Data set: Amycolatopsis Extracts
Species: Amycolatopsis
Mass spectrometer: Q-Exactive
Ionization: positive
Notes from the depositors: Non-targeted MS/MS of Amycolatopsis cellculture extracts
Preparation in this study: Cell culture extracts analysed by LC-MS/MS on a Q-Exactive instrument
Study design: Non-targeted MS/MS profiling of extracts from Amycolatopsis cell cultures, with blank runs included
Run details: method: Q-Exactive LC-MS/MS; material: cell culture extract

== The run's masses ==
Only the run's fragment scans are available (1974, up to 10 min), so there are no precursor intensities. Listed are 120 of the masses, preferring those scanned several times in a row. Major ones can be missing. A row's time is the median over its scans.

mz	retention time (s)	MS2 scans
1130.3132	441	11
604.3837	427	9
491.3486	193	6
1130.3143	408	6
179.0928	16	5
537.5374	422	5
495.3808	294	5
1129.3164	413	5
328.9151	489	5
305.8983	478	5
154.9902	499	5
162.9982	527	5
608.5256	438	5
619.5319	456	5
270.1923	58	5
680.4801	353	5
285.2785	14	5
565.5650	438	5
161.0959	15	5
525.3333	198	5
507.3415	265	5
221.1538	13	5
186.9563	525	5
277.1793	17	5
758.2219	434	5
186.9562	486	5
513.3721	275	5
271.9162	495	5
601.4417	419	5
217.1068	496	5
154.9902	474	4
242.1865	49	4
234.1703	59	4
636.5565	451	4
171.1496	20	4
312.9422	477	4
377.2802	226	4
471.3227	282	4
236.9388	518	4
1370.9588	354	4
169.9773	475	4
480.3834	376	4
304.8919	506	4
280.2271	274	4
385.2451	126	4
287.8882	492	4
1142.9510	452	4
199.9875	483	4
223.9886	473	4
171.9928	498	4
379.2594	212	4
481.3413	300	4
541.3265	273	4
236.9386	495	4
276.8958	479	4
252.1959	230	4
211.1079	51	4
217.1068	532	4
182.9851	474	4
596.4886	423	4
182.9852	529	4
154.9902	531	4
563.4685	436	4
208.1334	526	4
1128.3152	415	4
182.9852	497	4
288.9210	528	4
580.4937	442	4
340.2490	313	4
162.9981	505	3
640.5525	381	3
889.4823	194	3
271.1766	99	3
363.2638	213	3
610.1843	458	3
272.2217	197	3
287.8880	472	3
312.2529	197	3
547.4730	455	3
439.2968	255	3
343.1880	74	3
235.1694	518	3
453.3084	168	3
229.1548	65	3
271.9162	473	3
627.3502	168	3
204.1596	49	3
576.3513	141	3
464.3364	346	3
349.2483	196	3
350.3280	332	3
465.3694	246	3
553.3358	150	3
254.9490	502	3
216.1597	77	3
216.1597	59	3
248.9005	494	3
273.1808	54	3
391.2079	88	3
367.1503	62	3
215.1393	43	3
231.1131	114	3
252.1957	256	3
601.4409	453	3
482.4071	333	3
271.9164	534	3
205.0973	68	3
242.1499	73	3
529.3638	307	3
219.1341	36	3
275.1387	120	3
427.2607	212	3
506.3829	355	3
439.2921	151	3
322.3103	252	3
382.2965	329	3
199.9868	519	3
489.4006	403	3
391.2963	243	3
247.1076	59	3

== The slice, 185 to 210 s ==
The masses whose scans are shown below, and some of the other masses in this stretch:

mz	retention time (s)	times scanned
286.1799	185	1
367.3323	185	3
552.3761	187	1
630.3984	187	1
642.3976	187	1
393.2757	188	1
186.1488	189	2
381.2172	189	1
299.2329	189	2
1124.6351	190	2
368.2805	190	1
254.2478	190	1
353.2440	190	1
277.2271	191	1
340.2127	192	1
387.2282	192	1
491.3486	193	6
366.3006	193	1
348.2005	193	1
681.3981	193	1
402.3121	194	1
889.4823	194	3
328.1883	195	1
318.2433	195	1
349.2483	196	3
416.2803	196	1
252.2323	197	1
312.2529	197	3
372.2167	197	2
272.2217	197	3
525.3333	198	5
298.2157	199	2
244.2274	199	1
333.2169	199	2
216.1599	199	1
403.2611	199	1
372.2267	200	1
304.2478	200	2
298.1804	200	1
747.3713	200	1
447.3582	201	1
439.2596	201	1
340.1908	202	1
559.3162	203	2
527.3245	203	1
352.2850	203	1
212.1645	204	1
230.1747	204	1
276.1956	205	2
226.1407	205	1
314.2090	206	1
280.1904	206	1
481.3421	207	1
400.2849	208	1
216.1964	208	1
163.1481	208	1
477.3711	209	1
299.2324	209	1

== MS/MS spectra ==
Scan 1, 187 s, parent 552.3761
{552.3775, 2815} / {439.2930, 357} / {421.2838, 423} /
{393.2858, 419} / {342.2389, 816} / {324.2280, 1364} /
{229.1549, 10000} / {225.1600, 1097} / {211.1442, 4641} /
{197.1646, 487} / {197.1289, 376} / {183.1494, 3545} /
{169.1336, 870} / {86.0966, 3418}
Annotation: C28H50N5O6+; most likely C28H49N5O6 as [M+H]+. No structure assigned. (p = 0.98). Likely class: Carboxylic acids and derivatives.
Ranked candidates for C28H49N5O6 [M+H]+: CC(C)CC(N)C(=O)N1CCCC1C(=O)NC(CC(C)C)C(=O)N1CCCC1C(=O)NC(CC(C)C)C(=O)O: 0.33; CCC(C)C(N)C(=O)N1CCCC1C(=O)NC(C(=O)N1CCCC1C(=O)NC(C(=O)O)C(C)CC)C(C)CC (in silico): 0.10; something else: 0.57
Annotated peaks: 86.0966 C5H12N+; 169.1336 C9H17N2O+; 183.1494 C10H19N2O+; 197.1646 C11H21N2O+; 211.1442 C11H19N2O2+; 225.1600 C12H21N2O2+; 229.1549 C11H21N2O3+; 324.2280 C17H30N3O3+; 342.2389 C17H32N3O4+; 393.2858 C21H37N4O3+; 552.3775 C28H50N5O6+ precursor

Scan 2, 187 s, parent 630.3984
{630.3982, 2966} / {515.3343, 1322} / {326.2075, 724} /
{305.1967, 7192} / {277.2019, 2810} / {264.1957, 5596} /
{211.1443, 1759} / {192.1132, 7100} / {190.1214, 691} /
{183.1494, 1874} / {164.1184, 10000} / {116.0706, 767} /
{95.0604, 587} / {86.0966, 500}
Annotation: Tentative composition C32H52N7O6+. (p = 0.61).
Annotated peaks: 86.0966 C5H12N+; 95.0604 C5H7N2+; 116.0706 C5H10NO2+; 164.1184 C9H14N3+; 183.1494 C10H19N2O+; 192.1132 C10H14N3O+; 211.1443 C11H19N2O2+; 264.1957 C16H26NO2+; 630.3982 C32H52N7O6+ precursor

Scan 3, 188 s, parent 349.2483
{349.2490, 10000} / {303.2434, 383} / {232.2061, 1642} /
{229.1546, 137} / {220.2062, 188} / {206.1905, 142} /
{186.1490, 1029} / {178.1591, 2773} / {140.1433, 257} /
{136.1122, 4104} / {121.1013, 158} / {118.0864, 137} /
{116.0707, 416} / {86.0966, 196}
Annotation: C20H33N2O3+; most likely C20H32N2O3 as [M+H]+. No structure assigned. (p = 0.91).
Annotated peaks: 86.0966 C5H12N+; 116.0707 C5H10NO2+; 136.1122 C9H14N+; 140.1433 C9H18N+; 178.1591 C12H20N+; 186.1490 C10H20NO2+; 220.2062 C15H26N+; 232.2061 C16H26N+; 303.2434 C19H31N2O+; 349.2490 C20H33N2O3+ precursor

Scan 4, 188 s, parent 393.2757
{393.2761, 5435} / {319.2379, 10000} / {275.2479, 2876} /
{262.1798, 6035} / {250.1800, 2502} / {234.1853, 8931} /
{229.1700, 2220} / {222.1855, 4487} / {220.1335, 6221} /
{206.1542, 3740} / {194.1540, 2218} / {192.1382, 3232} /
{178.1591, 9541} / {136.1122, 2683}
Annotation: C22H37N2O4+; most likely C22H36N2O4 as [M+H]+. No structure assigned. (p = 0.84).
Annotated peaks: 136.1122 C9H14N+; 178.1591 C12H20N+; 192.1382 C12H18NO+; 194.1540 C12H20NO+; 206.1542 C13H20NO+; 220.1335 C13H18NO2+; 222.1855 C14H24NO+; 229.1700 C15H21N2+; 234.1853 C15H24NO+; 250.1800 C15H24NO2+; 262.1798 C16H24NO2+; 275.2479 C18H31N2+; 319.2379 C19H31N2O2+; 393.2761 C22H37N2O4+ precursor

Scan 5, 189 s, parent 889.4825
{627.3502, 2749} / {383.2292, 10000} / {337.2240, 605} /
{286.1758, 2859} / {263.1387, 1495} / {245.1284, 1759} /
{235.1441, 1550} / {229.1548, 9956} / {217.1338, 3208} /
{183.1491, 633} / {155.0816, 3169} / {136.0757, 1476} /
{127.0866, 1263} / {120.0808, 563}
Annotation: Tentatively CCC(C)C(NC(=O)C1CCCN1C(=O)CNC(=O)C1CCCN1C(=O)C(Cc1ccccc1)NC(=O)C1CCCN1C(=O)C(Cc1ccc(O)cc1)NC(=O)C(N)C(C)C)C(=O)O or a related isomer (C46H64N8O10, [M+H]+). (p = 0.51). Likely class: Carboxylic acids and derivatives.
Ranked candidates for C46H64N8O10 [M+H]+: CCC(C)C(NC(=O)C1CCCN1C(=O)CNC(=O)C1CCCN1C(=O)C(Cc1ccccc1)NC(=O)C1CCCN1C(=O)C(Cc1ccc(O)cc1)NC(=O)C(N)C(C)C)C(=O)O: 0.37; CCC(C)C(NC(=O)C1CCCN1C(=O)CNC(=O)C1CCCN1C(=O)C(Cc1ccccc1)NC(=O)C1CCCN1C(=O)C(NC(=O)C(N)Cc1ccc(O)cc1)C(C)C)C(=O)O (in silico): 0.03; something else: 0.60
Annotated peaks: 120.0808 C8H10N+; 127.0866 C6H11N2O+; 136.0757 C8H10NO+; 155.0816 C7H11N2O2+; 183.1491 C10H19N2O+; 217.1338 C13H17N2O+; 229.1548 C11H21N2O3+; 235.1441 C13H19N2O2+; 245.1284 C14H17N2O2+; 263.1387 C14H19N2O3+; 286.1758 C13H24N3O4+

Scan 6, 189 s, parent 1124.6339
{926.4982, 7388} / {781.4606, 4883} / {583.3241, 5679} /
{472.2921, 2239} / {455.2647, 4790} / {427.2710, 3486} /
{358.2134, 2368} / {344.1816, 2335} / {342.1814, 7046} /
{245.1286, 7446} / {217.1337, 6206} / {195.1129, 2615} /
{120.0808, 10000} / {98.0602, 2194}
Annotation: By mass alone: 120.0808 C8H10N+, 98.0602 C5H8NO+. Possible markers: 120.0808 (phenylalanine immonium).

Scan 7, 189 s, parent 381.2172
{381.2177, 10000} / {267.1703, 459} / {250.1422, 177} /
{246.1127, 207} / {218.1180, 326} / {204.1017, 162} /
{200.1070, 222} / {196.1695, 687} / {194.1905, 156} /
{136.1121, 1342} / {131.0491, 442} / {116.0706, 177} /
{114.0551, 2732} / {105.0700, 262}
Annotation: Tentative composition C23H29N2O3+. (p = 0.63).
Annotated peaks: 105.0700 C8H9+; 114.0551 C5H8NO2+; 116.0706 C5H10NO2+; 131.0491 C9H7O+; 136.1121 C9H14N+; 194.1905 C13H24N+; 196.1695 C12H22NO+; 200.1070 C13H14NO+; 204.1017 C12H14NO2+; 218.1180 C13H16NO2+; 246.1127 C14H16NO3+; 267.1703 C14H23N2O3+; 381.2177 C23H29N2O3+ precursor

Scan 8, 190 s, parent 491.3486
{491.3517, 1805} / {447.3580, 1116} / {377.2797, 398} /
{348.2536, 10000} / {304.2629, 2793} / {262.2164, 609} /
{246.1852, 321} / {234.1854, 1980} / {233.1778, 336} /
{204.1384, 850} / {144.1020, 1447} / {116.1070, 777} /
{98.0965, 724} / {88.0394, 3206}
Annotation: Tentative composition C28H47N2O5+. (p = 0.81).
Annotated peaks: 88.0394 C3H6NO2+; 98.0965 C6H12N+; 116.1070 C6H14NO+; 144.1020 C7H14NO2+; 204.1384 C13H18NO+; 234.1854 C15H24NO+; 262.2164 C17H28NO+; 304.2629 C20H34NO+; 348.2536 C21H34NO3+; 447.3580 C27H47N2O3+; 491.3517 C28H47N2O5+ precursor

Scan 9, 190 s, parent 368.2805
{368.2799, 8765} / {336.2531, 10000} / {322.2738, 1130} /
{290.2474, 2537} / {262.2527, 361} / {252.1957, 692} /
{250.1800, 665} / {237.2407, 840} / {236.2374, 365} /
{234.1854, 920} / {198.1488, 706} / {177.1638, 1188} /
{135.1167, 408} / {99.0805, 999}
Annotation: Composition C21H38NO4+; not identified further. (p = 0.99).
Annotated peaks: 99.0805 C6H11O+; 135.1167 C10H15+; 177.1638 C13H21+; 198.1488 C11H20NO2+; 234.1854 C15H24NO+; 250.1800 C15H24NO2+; 252.1957 C15H26NO2+; 290.2474 C19H32NO+; 322.2738 C20H36NO2+; 336.2531 C20H34NO3+; 368.2799 C21H38NO4+ precursor

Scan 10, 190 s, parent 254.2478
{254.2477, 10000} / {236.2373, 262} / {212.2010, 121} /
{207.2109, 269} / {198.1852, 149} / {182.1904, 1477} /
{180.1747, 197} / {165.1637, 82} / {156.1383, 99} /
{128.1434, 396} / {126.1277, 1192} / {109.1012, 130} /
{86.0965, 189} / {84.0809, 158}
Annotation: Composition C16H32NO+; not identified further. (p = 0.99).
Annotated peaks: 84.0809 C5H10N+; 86.0965 C5H12N+; 109.1012 C8H13+; 126.1277 C8H16N+; 128.1434 C8H18N+; 156.1383 C9H18NO+; 165.1637 C12H21+; 180.1747 C12H22N+; 182.1904 C12H24N+; 198.1852 C12H24NO+; 207.2109 C15H27+; 212.2010 C13H26NO+; 236.2373 C16H30N+; 254.2477 C16H32NO+ precursor

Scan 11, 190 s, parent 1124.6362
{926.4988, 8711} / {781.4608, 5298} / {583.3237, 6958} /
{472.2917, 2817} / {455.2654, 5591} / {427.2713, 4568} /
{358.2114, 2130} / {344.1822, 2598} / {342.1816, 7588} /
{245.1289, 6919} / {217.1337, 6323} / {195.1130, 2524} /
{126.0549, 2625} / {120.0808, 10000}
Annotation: By mass alone: 120.0808 C8H10N+. Possible markers: 120.0808 (phenylalanine immonium).

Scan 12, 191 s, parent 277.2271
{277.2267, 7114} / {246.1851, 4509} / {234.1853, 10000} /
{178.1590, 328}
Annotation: C17H29N2O+; most likely C17H28N2O as [M+H]+. No structure assigned. (p = 0.71).
Annotated peaks: 234.1853 C15H24NO+; 246.1851 C16H24NO+; 277.2267 C17H29N2O+ precursor

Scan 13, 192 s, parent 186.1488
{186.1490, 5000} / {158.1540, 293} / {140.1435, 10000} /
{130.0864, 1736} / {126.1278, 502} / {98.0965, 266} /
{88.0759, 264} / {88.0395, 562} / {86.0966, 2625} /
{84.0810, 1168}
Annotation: Composition C10H20NO2+; not identified further. (p = 1.00).
Annotated peaks: 84.0810 C5H10N+; 86.0966 C5H12N+; 88.0395 C3H6NO2+; 126.1278 C8H16N+; 130.0864 C6H12NO2+; 140.1435 C9H18N+; 186.1490 C10H20NO2+ precursor

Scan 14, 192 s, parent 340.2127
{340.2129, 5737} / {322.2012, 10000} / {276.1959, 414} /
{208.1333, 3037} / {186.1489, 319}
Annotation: Tentative composition C18H30NO5+. (p = 0.73).
Annotated peaks: 208.1333 C12H18NO2+; 276.1959 C17H26NO2+; 322.2012 C18H28NO4+; 340.2129 C18H30NO5+ precursor

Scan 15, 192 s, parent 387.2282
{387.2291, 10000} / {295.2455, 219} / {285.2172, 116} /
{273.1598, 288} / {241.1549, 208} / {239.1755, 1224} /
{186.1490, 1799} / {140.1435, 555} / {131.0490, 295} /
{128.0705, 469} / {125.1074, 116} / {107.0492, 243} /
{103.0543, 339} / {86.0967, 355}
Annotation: Tentative composition C22H31N2O4+. (p = 0.75).
Ranked candidates for C22H30N2O4 [M+H]+: O=C(C=Cc1ccccc1)OCC(C(=O)NC1CCCCC1)N1CCOCC1: 0.12; something else: 0.88
Annotated peaks: 86.0967 C5H12N+; 103.0543 C8H7+; 107.0492 C7H7O+; 125.1074 C7H13N2+; 128.0705 C6H10NO2+; 131.0490 C9H7O+; 140.1435 C9H18N+; 186.1490 C10H20NO2+; 239.1755 C13H23N2O2+; 241.1549 C12H21N2O3+; 273.1598 C16H21N2O2+; 387.2291 C22H31N2O4+ precursor

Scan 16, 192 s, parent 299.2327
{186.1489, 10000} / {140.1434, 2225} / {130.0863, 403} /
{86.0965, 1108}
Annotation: Ranked ion formulas (unconfirmed): C16H31N2O3+, score 0.88. Top candidate: [M+H]+ of C16H30N2O3. Assuming C16H31N2O3+: fragments: 186.1489 C10H20NO2+, 140.1434 C9H18N+, 130.0863 C6H12NO2+, 86.0965 C5H12N+.

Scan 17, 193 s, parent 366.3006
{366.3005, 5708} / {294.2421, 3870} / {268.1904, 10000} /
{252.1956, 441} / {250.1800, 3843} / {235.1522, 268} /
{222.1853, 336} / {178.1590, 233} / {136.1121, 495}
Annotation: Composition C22H40NO3+; not identified further. (p = 0.99).
Annotated peaks: 136.1121 C9H14N+; 250.1800 C15H24NO2+; 252.1956 C15H26NO2+; 268.1904 C15H26NO3+; 294.2421 C18H32NO2+; 366.3005 C22H40NO3+ precursor

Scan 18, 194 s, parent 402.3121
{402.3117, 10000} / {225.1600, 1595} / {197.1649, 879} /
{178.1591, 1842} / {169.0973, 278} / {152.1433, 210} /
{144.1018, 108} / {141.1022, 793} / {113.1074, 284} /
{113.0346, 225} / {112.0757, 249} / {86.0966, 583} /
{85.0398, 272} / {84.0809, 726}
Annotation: By mass alone: 152.1433 C10H18N+, 113.1074 C6H13N2+, 113.0346 C4H5N2O2+, 86.0966 C5H12N+, 85.0398 C3H5N2O+, 84.0809 C5H10N+. Possible markers: 86.0966 (leucine or isoleucine immonium), 84.0809 (lysine or pipecolate immonium). Ranked ion formulas (unconfirmed): C24H40N3O2+, score 0.37.

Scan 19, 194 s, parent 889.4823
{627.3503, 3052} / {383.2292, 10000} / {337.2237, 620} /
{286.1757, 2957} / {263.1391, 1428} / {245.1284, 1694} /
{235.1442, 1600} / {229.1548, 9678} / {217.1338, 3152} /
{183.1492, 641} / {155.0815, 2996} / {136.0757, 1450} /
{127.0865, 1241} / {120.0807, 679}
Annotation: Tentatively CCC(C)C(NC(=O)C1CCCN1C(=O)CNC(=O)C1CCCN1C(=O)C(Cc1ccccc1)NC(=O)C1CCCN1C(=O)C(Cc1ccc(O)cc1)NC(=O)C(N)C(C)C)C(=O)O or a related isomer (C46H64N8O10, [M+H]+). (p = 0.51).
Ranked candidates for C46H64N8O10 [M+H]+: CCC(C)C(NC(=O)C1CCCN1C(=O)CNC(=O)C1CCCN1C(=O)C(Cc1ccccc1)NC(=O)C1CCCN1C(=O)C(Cc1ccc(O)cc1)NC(=O)C(N)C(C)C)C(=O)O: 0.37; CCC(C)C(NC(=O)C1CCCN1C(=O)CNC(=O)C1CCCN1C(=O)C(Cc1ccccc1)NC(=O)C1CCCN1C(=O)C(NC(=O)C(N)Cc1ccc(O)cc1)C(C)C)C(=O)O (in silico): 0.03; something else: 0.60
Annotated peaks: 120.0807 C8H10N+; 127.0865 C6H11N2O+; 136.0757 C8H10NO+; 155.0815 C7H11N2O2+; 183.1492 C10H19N2O+; 217.1338 C13H17N2O+; 229.1548 C11H21N2O3+; 235.1442 C13H19N2O2+; 245.1284 C14H17N2O2+; 263.1391 C14H19N2O3+; 286.1757 C13H24N3O4+

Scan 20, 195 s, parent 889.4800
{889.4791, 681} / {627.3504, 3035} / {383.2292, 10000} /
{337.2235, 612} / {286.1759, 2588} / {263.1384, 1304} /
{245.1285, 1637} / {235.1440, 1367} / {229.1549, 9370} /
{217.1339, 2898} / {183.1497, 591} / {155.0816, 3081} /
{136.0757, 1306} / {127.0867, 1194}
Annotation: Tentatively CCC(C)C(NC(=O)C1CCCN1C(=O)CNC(=O)C1CCCN1C(=O)C(Cc1ccccc1)NC(=O)C1CCCN1C(=O)C(Cc1ccc(O)cc1)NC(=O)C(N)C(C)C)C(=O)O or a related isomer (C46H64N8O10, [M+H]+). (p = 0.51).
Ranked candidates for C46H64N8O10 [M+H]+: CCC(C)C(NC(=O)C1CCCN1C(=O)CNC(=O)C1CCCN1C(=O)C(Cc1ccccc1)NC(=O)C1CCCN1C(=O)C(Cc1ccc(O)cc1)NC(=O)C(N)C(C)C)C(=O)O: 0.37; CCC(C)C(NC(=O)C1CCCN1C(=O)CNC(=O)C1CCCN1C(=O)C(Cc1ccccc1)NC(=O)C1CCCN1C(=O)C(NC(=O)C(N)Cc1ccc(O)cc1)C(C)C)C(=O)O (in silico): 0.03; something else: 0.60
Annotated peaks: 127.0867 C6H11N2O+; 136.0757 C8H10NO+; 155.0816 C7H11N2O2+; 183.1497 C10H19N2O+; 217.1339 C13H17N2O+; 229.1549 C11H21N2O3+; 235.1440 C13H19N2O2+; 245.1285 C14H17N2O2+; 263.1384 C14H19N2O3+; 286.1759 C13H24N3O4+; 889.4791 C46H65N8O10+ precursor

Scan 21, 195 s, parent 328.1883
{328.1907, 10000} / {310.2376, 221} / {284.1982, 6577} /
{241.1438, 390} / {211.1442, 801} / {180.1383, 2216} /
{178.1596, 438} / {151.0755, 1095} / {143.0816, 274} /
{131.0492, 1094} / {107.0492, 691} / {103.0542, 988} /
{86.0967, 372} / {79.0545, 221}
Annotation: Tentative composition C18H27NNaO3+. (p = 0.60).
Annotated peaks: 86.0967 C5H12N+; 103.0542 C8H7+; 107.0492 C7H7O+; 131.0492 C9H7O+; 151.0755 C9H11O2+; 178.1596 C12H20N+; 180.1383 C11H18NO+; 284.1982 C17H27NNaO+; 328.1907 C18H27NNaO3+ precursor

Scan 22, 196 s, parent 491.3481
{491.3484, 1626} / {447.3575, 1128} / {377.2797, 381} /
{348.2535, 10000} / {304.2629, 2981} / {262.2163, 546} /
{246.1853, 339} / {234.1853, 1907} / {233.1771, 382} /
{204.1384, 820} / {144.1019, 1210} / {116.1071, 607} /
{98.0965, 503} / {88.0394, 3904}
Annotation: Tentative composition C28H47N2O5+. (p = 0.81).
Annotated peaks: 88.0394 C3H6NO2+; 98.0965 C6H12N+; 116.1071 C6H14NO+; 144.1019 C7H14NO2+; 204.1384 C13H18NO+; 234.1853 C15H24NO+; 262.2163 C17H28NO+; 304.2629 C20H34NO+; 348.2535 C21H34NO3+; 447.3575 C27H47N2O3+; 491.3484 C28H47N2O5+ precursor

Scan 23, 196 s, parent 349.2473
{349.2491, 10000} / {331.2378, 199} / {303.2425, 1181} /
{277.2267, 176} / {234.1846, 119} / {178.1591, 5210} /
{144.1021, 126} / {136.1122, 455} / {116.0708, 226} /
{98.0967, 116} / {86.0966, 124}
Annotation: Tentatively CCC(C)C(NCC(=O)Nc1c(C(C)C)cccc1C(C)C)C(=O)O or a related isomer (C20H32N2O3, [M+H]+). (p = 0.50). Likely class: Carboxylic acids and derivatives.
Ranked candidates for C20H32N2O3 [M+H]+: CCC(C)C(NCC(=O)Nc1c(C(C)C)cccc1C(C)C)C(=O)O: 0.37; CC(C)CC(NCC(=O)Nc1c(C(C)C)cccc1C(C)C)C(=O)O (in silico): 0.04; something else: 0.59
Annotated peaks: 116.0708 C5H10NO2+; 136.1122 C9H14N+; 178.1591 C12H20N+; 303.2425 C19H31N2O+; 349.2491 C20H33N2O3+ precursor

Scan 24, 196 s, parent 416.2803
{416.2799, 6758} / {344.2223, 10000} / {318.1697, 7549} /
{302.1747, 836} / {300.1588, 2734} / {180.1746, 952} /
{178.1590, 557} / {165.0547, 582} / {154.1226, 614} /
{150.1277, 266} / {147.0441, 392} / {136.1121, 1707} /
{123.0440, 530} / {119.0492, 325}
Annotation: Tentative composition C25H38NO4+. (p = 0.88).
Annotated peaks: 123.0440 C7H7O2+; 136.1121 C9H14N+; 154.1226 C9H16NO+; 165.0547 C9H9O3+; 178.1590 C12H20N+; 180.1746 C12H22N+; 300.1588 C18H22NO3+; 302.1747 C18H24NO3+; 318.1697 C18H24NO4+; 344.2223 C21H30NO3+; 416.2799 C25H38NO4+ precursor

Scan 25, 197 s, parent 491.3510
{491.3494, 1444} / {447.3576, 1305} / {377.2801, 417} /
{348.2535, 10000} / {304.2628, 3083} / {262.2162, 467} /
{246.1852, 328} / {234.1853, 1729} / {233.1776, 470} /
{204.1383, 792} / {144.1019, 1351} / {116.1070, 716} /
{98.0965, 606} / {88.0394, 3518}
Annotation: Tentative composition C28H47N2O5+. (p = 0.81).
Annotated peaks: 88.0394 C3H6NO2+; 98.0965 C6H12N+; 116.1070 C6H14NO+; 144.1019 C7H14NO2+; 204.1383 C13H18NO+; 234.1853 C15H24NO+; 262.2162 C17H28NO+; 304.2628 C20H34NO+; 348.2535 C21H34NO3+; 377.2801 C22H37N2O3+; 447.3576 C27H47N2O3+; 491.3494 C28H47N2O5+ precursor

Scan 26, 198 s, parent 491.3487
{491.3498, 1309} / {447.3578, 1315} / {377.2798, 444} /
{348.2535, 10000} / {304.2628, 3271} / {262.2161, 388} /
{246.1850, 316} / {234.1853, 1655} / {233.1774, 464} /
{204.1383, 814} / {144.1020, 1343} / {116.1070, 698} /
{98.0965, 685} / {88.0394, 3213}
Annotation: Tentative composition C28H47N2O5+. (p = 0.81).
Annotated peaks: 88.0394 C3H6NO2+; 98.0965 C6H12N+; 116.1070 C6H14NO+; 144.1020 C7H14NO2+; 204.1383 C13H18NO+; 234.1853 C15H24NO+; 304.2628 C20H34NO+; 348.2535 C21H34NO3+; 377.2798 C22H37N2O3+; 447.3578 C27H47N2O3+; 491.3498 C28H47N2O5+ precursor

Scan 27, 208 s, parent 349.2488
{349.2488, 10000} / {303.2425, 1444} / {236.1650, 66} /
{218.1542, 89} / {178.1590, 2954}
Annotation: Tentatively CCC(C)C(NCC(=O)Nc1c(C(C)C)cccc1C(C)C)C(=O)O or a related isomer (C20H32N2O3, [M+H]+). (p = 0.51). Likely class: Carboxylic acids and derivatives.
Ranked candidates for C20H32N2O3 [M+H]+: CCC(C)C(NCC(=O)Nc1c(C(C)C)cccc1C(C)C)C(=O)O: 0.37; CC(C)CC(NCC(=O)Nc1c(C(C)C)cccc1C(C)C)C(=O)O (in silico): 0.04; something else: 0.59
Annotated peaks: 178.1590 C12H20N+; 303.2425 C19H31N2O+; 349.2488 C20H33N2O3+ precursor

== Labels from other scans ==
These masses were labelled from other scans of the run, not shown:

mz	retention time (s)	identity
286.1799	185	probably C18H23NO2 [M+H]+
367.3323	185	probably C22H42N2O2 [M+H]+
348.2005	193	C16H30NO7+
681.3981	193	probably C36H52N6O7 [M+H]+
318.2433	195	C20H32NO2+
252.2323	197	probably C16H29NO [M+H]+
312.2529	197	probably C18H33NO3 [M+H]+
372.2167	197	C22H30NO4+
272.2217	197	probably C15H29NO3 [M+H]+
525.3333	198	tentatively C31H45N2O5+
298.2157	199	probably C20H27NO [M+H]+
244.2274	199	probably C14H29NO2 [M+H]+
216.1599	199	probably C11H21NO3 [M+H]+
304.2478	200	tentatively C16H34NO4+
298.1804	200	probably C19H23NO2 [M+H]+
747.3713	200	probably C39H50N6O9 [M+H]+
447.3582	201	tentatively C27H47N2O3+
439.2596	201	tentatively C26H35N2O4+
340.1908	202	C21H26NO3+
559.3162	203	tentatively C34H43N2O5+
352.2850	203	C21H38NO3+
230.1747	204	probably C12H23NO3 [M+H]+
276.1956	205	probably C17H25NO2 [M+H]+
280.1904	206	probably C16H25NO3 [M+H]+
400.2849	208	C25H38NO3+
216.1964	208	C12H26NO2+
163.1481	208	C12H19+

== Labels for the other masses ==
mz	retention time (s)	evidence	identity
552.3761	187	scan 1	probably C28H49N5O6 [M+H]+
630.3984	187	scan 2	tentatively C32H52N7O6+
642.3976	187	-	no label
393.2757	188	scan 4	probably C22H36N2O4 [M+H]+
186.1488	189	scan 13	C10H20NO2+
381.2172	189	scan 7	tentatively C23H29N2O3+
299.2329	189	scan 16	no label
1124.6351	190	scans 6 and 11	no label
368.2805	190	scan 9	C21H38NO4+
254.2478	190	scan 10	C16H32NO+
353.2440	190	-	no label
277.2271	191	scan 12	probably C17H28N2O [M+H]+
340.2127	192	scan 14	tentatively C18H30NO5+
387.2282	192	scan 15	tentatively C22H31N2O4+
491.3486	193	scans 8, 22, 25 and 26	tentatively C28H47N2O5+
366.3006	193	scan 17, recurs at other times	C22H40NO3+ (perhaps background, or a peak's tail)
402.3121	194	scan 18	no label
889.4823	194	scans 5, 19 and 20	tentatively CCC(C)C(NC(=O)C1CCCN1C(=O)CNC(=O)C1CCCN1C(=O)C(Cc1ccccc1)NC(=O)C1CCCN1C(=O)C(Cc1ccc(O)cc1)NC(=O)C(N)C(C)C)C(=O)O or an isomer, C46H64N8O10 [M+H]+
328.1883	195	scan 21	tentatively C18H27NNaO3+
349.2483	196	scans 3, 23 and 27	tentatively CCC(C)C(NCC(=O)Nc1c(C(C)C)cccc1C(C)C)C(=O)O or an isomer, C20H32N2O3 [M+H]+
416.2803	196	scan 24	tentatively C25H38NO4+
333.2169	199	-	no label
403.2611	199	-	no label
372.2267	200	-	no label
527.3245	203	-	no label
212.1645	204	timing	probably [M+H-H2O]+ of the molecule that gives 230.1747 (C12H23NO3)
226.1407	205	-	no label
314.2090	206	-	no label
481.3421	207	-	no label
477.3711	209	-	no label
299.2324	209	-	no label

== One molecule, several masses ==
- At 204 s, 2 masses probably come from one molecule, C12H23NO3: 230.1747 [M+H]+ and 212.1645 [M+H-H2O]+.